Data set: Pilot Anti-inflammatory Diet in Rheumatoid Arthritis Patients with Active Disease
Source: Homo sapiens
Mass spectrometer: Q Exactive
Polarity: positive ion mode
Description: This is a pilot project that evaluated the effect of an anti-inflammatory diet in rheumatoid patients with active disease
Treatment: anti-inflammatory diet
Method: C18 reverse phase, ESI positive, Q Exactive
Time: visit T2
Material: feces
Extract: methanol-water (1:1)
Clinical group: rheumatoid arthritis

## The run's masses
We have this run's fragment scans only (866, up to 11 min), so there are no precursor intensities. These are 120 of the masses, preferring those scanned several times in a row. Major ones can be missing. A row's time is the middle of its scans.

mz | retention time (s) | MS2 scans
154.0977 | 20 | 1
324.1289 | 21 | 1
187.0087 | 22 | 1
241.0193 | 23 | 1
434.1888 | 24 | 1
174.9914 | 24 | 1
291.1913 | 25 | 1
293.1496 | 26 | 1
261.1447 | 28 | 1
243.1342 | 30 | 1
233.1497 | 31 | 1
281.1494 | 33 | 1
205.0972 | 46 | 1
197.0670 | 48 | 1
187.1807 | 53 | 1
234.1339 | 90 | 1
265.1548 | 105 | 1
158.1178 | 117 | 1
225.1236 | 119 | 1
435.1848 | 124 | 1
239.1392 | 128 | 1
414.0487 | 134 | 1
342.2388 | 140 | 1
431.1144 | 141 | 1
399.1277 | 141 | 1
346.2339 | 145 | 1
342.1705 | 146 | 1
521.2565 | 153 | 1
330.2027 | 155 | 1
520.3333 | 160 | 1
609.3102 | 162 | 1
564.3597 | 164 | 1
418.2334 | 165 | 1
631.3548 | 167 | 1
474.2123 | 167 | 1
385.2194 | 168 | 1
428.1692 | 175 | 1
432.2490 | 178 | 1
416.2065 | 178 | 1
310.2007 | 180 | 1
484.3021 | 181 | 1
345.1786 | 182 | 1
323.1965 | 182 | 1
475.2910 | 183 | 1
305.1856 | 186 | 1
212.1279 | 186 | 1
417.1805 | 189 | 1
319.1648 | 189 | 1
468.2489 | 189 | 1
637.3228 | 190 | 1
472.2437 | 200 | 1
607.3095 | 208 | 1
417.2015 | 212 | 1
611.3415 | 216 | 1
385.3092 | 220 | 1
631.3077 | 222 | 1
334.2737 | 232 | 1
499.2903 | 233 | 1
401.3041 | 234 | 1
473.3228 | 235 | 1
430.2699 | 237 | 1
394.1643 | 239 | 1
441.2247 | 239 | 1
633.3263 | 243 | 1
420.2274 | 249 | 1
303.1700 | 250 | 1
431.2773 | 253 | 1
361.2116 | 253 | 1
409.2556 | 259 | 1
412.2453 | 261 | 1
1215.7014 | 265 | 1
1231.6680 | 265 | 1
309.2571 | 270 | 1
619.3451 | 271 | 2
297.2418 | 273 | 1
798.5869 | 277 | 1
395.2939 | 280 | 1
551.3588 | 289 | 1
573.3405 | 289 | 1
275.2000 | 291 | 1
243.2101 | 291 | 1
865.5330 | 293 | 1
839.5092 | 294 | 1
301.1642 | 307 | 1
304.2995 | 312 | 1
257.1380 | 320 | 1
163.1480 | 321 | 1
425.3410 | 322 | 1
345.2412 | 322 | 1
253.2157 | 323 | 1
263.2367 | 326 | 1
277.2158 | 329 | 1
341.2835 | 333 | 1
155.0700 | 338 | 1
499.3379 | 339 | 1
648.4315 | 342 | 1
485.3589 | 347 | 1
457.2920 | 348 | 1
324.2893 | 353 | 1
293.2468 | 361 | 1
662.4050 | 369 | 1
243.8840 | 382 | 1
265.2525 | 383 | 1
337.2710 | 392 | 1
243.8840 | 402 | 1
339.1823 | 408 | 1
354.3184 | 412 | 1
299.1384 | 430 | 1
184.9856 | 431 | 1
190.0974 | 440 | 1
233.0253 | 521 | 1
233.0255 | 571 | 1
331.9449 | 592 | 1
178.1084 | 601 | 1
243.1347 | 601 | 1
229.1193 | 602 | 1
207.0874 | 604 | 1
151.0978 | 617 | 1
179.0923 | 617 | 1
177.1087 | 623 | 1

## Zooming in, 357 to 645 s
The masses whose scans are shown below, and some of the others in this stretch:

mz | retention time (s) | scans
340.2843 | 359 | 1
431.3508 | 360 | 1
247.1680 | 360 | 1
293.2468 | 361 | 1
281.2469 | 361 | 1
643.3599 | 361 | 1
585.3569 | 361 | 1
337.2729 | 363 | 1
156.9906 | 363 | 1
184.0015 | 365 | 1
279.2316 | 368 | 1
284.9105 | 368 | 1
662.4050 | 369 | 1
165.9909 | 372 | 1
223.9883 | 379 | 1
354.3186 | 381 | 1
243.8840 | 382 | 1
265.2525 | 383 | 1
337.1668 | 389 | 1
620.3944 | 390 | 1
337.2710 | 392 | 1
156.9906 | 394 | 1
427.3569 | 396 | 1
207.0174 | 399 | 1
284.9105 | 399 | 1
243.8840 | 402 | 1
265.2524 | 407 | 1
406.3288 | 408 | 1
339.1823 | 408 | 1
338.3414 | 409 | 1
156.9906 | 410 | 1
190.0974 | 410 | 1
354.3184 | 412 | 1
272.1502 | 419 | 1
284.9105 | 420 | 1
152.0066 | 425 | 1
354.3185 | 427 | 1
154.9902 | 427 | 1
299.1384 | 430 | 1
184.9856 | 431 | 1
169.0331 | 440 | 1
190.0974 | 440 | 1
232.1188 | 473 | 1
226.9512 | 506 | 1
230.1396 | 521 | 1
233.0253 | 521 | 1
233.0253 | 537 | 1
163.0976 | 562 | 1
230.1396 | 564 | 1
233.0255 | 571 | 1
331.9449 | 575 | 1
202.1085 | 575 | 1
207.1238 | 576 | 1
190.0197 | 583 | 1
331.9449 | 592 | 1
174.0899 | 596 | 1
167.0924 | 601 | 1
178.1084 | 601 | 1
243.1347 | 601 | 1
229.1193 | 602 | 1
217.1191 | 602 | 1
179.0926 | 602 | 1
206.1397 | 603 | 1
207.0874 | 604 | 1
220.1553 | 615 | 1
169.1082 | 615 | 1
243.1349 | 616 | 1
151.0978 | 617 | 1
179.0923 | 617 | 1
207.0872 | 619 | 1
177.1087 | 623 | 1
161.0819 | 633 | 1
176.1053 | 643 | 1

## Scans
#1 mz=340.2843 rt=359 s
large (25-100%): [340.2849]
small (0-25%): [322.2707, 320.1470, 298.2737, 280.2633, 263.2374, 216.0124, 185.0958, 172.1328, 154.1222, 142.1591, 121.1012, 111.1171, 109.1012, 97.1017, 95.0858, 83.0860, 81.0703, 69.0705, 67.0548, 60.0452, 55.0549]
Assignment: Composition C20H38NO3+; not identified further. Estimated probability 1.00.
Peaks:
  55.0549 = C4H7+
  60.0452 = C2H6NO+
  67.0548 = C5H7+
  69.0705 = C5H9+
  81.0703 = C6H9+
  83.0860 = C6H11+
  95.0858 = C7H11+
  97.1017 = C7H13+
  109.1012 = C8H13+
  111.1171 = C8H15+
  121.1012 = C9H13+
  142.1591 = C9H20N+
  154.1222 = C9H16NO+
  172.1328 = C9H18NO2+
  263.2374 = C18H31O+
  280.2633 = C18H34NO+
  298.2737 = C18H36NO2+
  340.2849 = C20H38NO3+ (precursor)

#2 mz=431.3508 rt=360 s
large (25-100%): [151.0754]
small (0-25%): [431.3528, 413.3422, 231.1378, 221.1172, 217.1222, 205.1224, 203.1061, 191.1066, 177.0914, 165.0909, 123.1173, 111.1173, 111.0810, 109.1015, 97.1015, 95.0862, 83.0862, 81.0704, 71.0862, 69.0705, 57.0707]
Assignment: Composition C28H47O3+; not identified further. Estimated probability 1.00. Class: Prenol lipids.
Peaks:
  69.0705 = C5H9+
  83.0862 = C6H11+
  97.1015 = C7H13+
  151.0754 = C9H11O2+
  177.0914 = C11H13O2+
  191.1066 = C12H15O2+
  203.1061 = C13H15O2+
  205.1224 = C13H17O2+
  217.1222 = C14H17O2+
  221.1172 = C13H17O3+
  231.1378 = C15H19O2+
  413.3422 = C28H45O2+
  431.3528 = C28H47O3+ (precursor)

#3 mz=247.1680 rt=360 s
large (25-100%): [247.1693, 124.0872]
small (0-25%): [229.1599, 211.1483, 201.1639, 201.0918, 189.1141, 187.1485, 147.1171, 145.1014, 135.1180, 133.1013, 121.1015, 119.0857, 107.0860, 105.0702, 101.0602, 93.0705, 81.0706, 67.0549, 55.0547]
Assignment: Composition C16H23O2+; not identified further.

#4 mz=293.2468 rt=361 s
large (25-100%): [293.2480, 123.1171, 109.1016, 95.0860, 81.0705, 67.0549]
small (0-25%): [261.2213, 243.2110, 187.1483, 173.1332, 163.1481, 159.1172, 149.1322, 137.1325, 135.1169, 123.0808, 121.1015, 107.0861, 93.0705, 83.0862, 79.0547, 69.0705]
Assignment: A weak lead: FA 18:3 methyl ester, C19H32O2, [M+H]+. Estimated probability 0.58.
Peaks:
  67.0549 = C5H7+
  69.0705 = C5H9+
  79.0547 = C6H7+
  81.0705 = C6H9+
  83.0862 = C6H11+
  93.0705 = C7H9+
  95.0860 = C7H11+
  107.0861 = C8H11+
  109.1016 = C8H13+
  121.1015 = C9H13+
  123.0808 = C8H11O+
  123.1171 = C9H15+
  135.1169 = C10H15+
  137.1325 = C10H17+
  149.1322 = C11H17+
  159.1172 = C12H15+
  163.1481 = C12H19+
  243.2110 = C18H27+
  261.2213 = C18H29O+
  293.2480 = C19H33O2+ (precursor)

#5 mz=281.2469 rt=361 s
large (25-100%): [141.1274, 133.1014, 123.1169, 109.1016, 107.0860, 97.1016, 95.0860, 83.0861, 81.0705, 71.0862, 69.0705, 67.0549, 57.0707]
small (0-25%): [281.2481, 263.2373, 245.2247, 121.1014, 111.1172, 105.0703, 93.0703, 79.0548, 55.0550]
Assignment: Composition C18H33O2+; not identified further. Estimated probability 1.00. Class: Fatty Acyls.
Peaks:
  55.0550 = C4H7+
  57.0707 = C4H9+
  67.0549 = C5H7+
  69.0705 = C5H9+
  71.0862 = C5H11+
  79.0548 = C6H7+
  81.0705 = C6H9+
  83.0861 = C6H11+
  93.0703 = C7H9+
  95.0860 = C7H11+
  97.1016 = C7H13+
  105.0703 = C8H9+
  107.0860 = C8H11+
  109.1016 = C8H13+
  111.1172 = C8H15+
  121.1014 = C9H13+
  123.1169 = C9H15+
  133.1014 = C10H13+
  141.1274 = C9H17O+
  263.2373 = C18H31O+
  281.2481 = C18H33O2+ (precursor)

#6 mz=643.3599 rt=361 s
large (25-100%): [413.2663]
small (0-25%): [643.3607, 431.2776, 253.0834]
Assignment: Ion C38H52NaO7+, likely [M+Na]+ of C38H52O7; structure open. Estimated probability 0.71.
Peaks:
  253.0834 = C14H14NaO3+
  413.2663 = C24H38NaO4+
  643.3607 = C38H52NaO7+ (precursor)

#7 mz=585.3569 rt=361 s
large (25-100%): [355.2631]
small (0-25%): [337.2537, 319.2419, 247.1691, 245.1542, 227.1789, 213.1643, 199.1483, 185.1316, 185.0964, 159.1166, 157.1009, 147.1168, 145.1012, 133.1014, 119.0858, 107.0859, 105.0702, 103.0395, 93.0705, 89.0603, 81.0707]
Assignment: Candidate ion formulas, none certain: C38H49O5+ 0.68. The first would be C38H48O5 as [M+H]+. If C38H49O5+: fragment formulas: 355.2631 C24H35O2+, 337.2537 C24H33O+, 319.2419 C24H31+, 247.1691 C16H23O2+, 245.1542 C16H21O2+, 227.1789 C17H23+, 213.1643 C16H21+, 199.1483 C15H19+, 185.0964 C13H13O+, 159.1166 C12H15+, 147.1168 C11H15+, 145.1012 C11H13+, 133.1014 C10H13+, 119.0858 C9H11+, 107.0859 C8H11+, 105.0702 C8H9+, 103.0395 C4H7O3+, 93.0705 C7H9+, 81.0707 C6H9+.

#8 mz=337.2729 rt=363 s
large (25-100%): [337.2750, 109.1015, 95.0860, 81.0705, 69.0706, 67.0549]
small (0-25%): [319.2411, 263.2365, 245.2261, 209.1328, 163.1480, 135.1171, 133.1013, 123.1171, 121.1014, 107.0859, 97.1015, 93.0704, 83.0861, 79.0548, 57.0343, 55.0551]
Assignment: Composition C21H37O3+; not identified further. Possibly formed in the source. Estimated probability 1.00.
Peaks:
  55.0551 = C4H7+
  57.0343 = C3H5O+
  67.0549 = C5H7+
  69.0706 = C5H9+
  79.0548 = C6H7+
  81.0705 = C6H9+
  83.0861 = C6H11+
  93.0704 = C7H9+
  95.0860 = C7H11+
  97.1015 = C7H13+
  107.0859 = C8H11+
  109.1015 = C8H13+
  121.1014 = C9H13+
  123.1171 = C9H15+
  133.1013 = C10H13+
  135.1171 = C10H15+
  163.1480 = C12H19+
  245.2261 = C18H29+
  263.2365 = C18H31O+
  337.2750 = C21H37O3+ (precursor)

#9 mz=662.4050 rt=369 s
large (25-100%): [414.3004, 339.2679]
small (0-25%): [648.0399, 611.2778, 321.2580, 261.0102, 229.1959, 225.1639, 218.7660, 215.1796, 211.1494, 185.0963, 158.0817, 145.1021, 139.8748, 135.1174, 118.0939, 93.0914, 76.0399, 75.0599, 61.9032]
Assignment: Candidate ion formulas, none certain: C40H56NO7+ 0.48. By mass alone: 158.0817 C7H12NO3+, 145.1021 C11H13+, 135.1174 C10H15+, 76.0399 C2H6NO2+.

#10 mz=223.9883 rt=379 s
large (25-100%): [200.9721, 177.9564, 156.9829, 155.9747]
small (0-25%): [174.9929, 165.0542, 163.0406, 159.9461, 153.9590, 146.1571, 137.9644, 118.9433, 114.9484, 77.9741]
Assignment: Likely inorganic or metal-containing ion. Estimated probability 0.80.

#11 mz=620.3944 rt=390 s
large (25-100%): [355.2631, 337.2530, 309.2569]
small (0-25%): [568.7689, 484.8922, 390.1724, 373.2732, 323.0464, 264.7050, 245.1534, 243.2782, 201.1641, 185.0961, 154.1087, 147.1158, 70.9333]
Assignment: Ion C38H54NO6+, likely [M+NH4]+ of C38H50O6; structure open. Estimated probability 0.88. Class: Steroids and steroid derivatives.
Ranked candidates for C38H50O6 [M+NH4]+:
  COc1ccc2cc(C(C)C(=O)OC3CCC4(C)C(CCC5C4CC(=O)C4(C)C(C(C)CCC(=O)O)CCC54)C3)ccc2c1 (in silico) (0.21)
  other (0.79)
Peaks:
  185.0961 = C13H13O+
  201.1641 = C15H21+
  245.1534 = C16H21O2+
  309.2569 = C23H33+
  337.2530 = C24H33O+
  355.2631 = C24H35O2+
  373.2732 = C24H37O3+
  390.1724 = C24H24NO4+

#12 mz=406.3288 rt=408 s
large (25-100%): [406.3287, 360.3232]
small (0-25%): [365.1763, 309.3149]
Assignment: Ion formula probably C23H45NNaO3+. Estimated probability 0.72.
Ranked candidates for C23H45NO3 [M+Na]+:
  11-(dodecanoylamino)undecanoic acid, CCCCCCCCCCCC(=O)NCCCCCCCCCCC(=O)O (0.07)
  Serinolamide A, CCCCCCCCCCCCCC=CCCC(=O)N(C)C(CO)COC (0.04)
  other (0.89)
Peaks:
  309.3149 = C21H41O+
  360.3232 = C22H43NNaO+
  406.3287 = C23H45NNaO3+ (precursor)

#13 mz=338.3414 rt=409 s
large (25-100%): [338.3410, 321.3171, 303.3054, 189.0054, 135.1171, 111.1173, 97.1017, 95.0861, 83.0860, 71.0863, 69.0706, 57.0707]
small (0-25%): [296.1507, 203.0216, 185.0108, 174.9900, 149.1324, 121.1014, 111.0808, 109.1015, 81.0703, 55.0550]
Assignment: A weak lead: FA 22:1 amide, C22H43NO, [M+H]+. Estimated probability 0.56.
Peaks:
  55.0550 = C4H7+
  57.0707 = C4H9+
  69.0706 = C5H9+
  71.0863 = C5H11+
  81.0703 = C6H9+
  83.0860 = C6H11+
  95.0861 = C7H11+
  97.1017 = C7H13+
  109.1015 = C8H13+
  111.0808 = C7H11O+
  111.1173 = C8H15+
  121.1014 = C9H13+
  135.1171 = C10H15+
  149.1324 = C11H17+
  303.3054 = C22H39+
  321.3171 = C22H41O+
  338.3410 = C22H44NO+ (precursor)

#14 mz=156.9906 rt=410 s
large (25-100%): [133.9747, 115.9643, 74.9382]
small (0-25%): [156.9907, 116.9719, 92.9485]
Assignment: Likely inorganic or metal-containing ion. Estimated probability 0.80.

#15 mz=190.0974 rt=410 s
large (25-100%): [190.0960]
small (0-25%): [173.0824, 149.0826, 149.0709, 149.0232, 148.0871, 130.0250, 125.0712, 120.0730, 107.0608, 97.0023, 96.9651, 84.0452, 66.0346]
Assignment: Neutral losses: C2H2O to 148.0871. By mass alone: 149.0826 C7H9N4+, 148.0871 C8H10N3+, 107.0608 C6H7N2+, 84.0452 C4H6NO+, 66.0346 C4H4N+.

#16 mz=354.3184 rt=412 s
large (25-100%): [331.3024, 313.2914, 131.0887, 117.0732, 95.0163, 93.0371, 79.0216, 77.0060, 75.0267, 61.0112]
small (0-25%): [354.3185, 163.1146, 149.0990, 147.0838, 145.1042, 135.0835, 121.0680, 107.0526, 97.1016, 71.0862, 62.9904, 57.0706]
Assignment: By mass alone: 97.1016 C7H13+, 71.0862 C5H11+, 57.0706 C4H9+.

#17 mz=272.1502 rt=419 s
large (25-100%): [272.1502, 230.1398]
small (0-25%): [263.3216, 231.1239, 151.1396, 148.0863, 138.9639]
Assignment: Neutral losses: C2H2O to 230.1398.

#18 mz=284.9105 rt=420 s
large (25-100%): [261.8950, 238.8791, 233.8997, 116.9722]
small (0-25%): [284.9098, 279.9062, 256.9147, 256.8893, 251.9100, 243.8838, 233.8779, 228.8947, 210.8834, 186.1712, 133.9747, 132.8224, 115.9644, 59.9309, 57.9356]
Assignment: Likely inorganic or metal-containing ion. Estimated probability 0.80.

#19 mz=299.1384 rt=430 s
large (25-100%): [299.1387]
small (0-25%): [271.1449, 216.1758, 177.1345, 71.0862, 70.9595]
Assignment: Ion formula probably C17H19N2O3+. Estimated probability 0.72.
Peaks:
  71.0862 = C5H11+
  271.1449 = C16H19N2O2+
  299.1387 = C17H19N2O3+ (precursor)

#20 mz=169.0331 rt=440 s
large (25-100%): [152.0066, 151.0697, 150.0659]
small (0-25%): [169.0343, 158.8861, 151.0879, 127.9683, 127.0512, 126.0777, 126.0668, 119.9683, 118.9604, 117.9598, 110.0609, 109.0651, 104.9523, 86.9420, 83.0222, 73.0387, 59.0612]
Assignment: Likely Triuret, NC(=O)NC(=O)NC(N)=O (C3H6N4O3, [M+Na]+).

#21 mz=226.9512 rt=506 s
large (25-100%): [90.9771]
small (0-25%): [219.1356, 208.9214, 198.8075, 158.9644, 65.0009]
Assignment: Likely salt cluster ion. Estimated probability 0.65.

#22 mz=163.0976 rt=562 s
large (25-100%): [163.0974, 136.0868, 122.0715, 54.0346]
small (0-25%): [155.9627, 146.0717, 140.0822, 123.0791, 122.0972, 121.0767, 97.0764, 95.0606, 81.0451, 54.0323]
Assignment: Composition C8H11N4+; not identified further. Estimated probability 1.00.
Peaks:
  54.0346 = C3H4N+
  81.0451 = C4H5N2+
  95.0606 = C5H7N2+
  97.0764 = C5H9N2+
  121.0767 = C7H9N2+
  122.0715 = C6H8N3+
  136.0868 = C7H10N3+
  146.0717 = C8H8N3+
  163.0974 = C8H11N4+ (precursor)

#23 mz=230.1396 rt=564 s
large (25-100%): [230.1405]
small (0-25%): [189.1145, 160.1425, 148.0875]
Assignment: Ion formula probably C12H16N5+. Estimated probability 0.90.
Peaks:
  148.0875 = C8H10N3+
  189.1145 = C10H13N4+
  230.1405 = C12H16N5+ (precursor)

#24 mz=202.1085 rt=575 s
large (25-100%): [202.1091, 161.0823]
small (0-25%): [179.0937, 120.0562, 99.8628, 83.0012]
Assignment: Composition C10H12N5+; not identified further. Estimated probability 1.00.
Peaks:
  120.0562 = C6H6N3+
  161.0823 = C8H9N4+
  202.1091 = C10H12N5+ (precursor)

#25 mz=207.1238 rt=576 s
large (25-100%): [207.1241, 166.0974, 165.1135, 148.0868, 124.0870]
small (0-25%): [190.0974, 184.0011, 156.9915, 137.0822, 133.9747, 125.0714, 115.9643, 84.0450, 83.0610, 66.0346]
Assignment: Composition C10H15N4O+; not identified further. Estimated probability 1.00.
Peaks:
  83.0610 = C4H7N2+
  84.0450 = C4H6NO+
  124.0870 = C6H10N3+
  148.0868 = C8H10N3+
  165.1135 = C8H13N4+
  166.0974 = C8H12N3O+
  207.1241 = C10H15N4O+ (precursor)

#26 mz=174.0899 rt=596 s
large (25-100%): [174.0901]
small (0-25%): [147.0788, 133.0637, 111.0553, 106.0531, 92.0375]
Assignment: Neutral losses: HCN to 147.0788.

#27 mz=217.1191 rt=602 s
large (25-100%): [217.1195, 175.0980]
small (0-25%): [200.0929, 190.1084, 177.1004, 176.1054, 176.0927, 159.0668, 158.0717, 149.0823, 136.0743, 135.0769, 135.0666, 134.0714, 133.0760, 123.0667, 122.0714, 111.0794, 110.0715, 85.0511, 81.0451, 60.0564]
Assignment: Ion formula probably C10H13N6+. Estimated probability 0.81.
Peaks:
  81.0451 = C4H5N2+
  110.0715 = C5H8N3+
  122.0714 = C6H8N3+
  123.0667 = C5H7N4+
  133.0760 = C8H9N2+
  134.0714 = C7H8N3+
  135.0666 = C6H7N4+
  136.0743 = C6H8N4+•
  149.0823 = C7H9N4+
  158.0717 = C9H8N3+
  159.0668 = C8H7N4+
  175.0980 = C9H11N4+
  176.0927 = C8H10N5+
  176.1054 = C9H12N4+•
  177.1004 = C8H11N5+•
  190.1084 = C9H12N5+
  200.0929 = C10H10N5+
  217.1195 = C10H13N6+ (precursor)

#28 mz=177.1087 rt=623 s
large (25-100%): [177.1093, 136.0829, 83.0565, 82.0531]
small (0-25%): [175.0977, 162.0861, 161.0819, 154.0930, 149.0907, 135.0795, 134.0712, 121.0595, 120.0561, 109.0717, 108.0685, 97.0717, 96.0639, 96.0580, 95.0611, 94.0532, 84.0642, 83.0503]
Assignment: No annotation.

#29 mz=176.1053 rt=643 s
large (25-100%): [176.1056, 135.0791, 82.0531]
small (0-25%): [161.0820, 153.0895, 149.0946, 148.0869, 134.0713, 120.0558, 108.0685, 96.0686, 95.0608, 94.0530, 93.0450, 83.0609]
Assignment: By mass alone: 134.0713 C7H8N3+, 120.0558 C6H6N3+, 83.0609 C4H7N2+.

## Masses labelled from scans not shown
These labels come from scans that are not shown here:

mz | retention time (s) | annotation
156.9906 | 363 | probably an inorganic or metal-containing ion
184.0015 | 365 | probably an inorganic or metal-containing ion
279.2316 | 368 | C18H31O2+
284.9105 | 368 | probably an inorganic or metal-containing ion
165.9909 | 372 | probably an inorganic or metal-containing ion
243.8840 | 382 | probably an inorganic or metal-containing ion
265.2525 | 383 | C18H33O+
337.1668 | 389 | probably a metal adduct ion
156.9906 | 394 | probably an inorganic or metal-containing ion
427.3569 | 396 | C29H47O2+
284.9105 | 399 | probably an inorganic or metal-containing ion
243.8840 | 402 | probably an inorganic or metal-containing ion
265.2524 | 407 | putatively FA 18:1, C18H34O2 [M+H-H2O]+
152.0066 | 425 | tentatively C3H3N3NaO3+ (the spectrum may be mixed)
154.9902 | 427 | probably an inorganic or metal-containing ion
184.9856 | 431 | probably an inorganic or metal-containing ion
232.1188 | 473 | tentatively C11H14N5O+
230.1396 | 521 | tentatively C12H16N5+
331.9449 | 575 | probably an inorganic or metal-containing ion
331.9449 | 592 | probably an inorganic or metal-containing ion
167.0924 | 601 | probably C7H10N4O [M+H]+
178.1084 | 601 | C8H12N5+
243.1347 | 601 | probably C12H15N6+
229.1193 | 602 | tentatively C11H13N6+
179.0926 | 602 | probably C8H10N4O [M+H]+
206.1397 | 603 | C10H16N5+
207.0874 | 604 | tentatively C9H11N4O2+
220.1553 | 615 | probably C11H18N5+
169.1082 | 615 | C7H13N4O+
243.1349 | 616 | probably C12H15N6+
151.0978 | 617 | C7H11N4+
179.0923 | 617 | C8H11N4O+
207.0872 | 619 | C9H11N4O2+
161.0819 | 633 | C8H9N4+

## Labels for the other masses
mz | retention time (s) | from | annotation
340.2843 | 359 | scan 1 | C20H38NO3+
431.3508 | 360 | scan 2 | C28H47O3+
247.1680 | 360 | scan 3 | probably C16H23O2+
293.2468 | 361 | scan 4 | tentatively FA 18:3 methyl ester, C19H32O2 [M+H]+
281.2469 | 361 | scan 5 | C18H33O2+
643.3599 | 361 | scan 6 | probably C38H52O7 [M+Na]+
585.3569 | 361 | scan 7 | unlabelled
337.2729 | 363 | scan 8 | C21H37O3+
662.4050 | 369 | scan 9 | unlabelled
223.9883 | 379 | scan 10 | probably an inorganic or metal-containing ion
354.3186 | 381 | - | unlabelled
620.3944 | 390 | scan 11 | probably C38H50O6 [M+NH4]+
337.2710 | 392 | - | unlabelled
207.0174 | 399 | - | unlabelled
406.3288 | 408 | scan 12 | tentatively C23H45NNaO3+
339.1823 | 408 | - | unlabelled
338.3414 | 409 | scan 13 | tentatively FA 22:1 amide, C22H43NO [M+H]+, usually a lab contaminant
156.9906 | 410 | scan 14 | probably an inorganic or metal-containing ion
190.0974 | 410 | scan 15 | unlabelled
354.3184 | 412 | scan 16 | unlabelled
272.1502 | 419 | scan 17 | unlabelled
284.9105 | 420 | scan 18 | probably an inorganic or metal-containing ion
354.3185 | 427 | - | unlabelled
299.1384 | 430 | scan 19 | tentatively C17H19N2O3+
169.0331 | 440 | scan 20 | likely Triuret, C3H6N4O3 [M+Na]+
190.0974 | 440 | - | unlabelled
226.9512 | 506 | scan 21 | probably a salt cluster ion
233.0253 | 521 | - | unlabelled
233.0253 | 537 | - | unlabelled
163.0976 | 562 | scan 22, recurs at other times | C8H11N4+ (perhaps background, or a peak's tail)
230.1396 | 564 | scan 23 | tentatively C12H16N5+
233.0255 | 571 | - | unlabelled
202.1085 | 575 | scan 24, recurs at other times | C10H12N5+ (perhaps background, or a peak's tail)
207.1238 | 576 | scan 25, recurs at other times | C10H15N4O+ (perhaps background, or a peak's tail)
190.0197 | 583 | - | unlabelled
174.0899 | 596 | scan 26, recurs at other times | unlabelled (perhaps background, or a peak's tail)
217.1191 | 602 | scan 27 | tentatively C10H13N6+
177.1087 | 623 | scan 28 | unlabelled
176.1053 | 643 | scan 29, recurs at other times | unlabelled (perhaps background, or a peak's tail)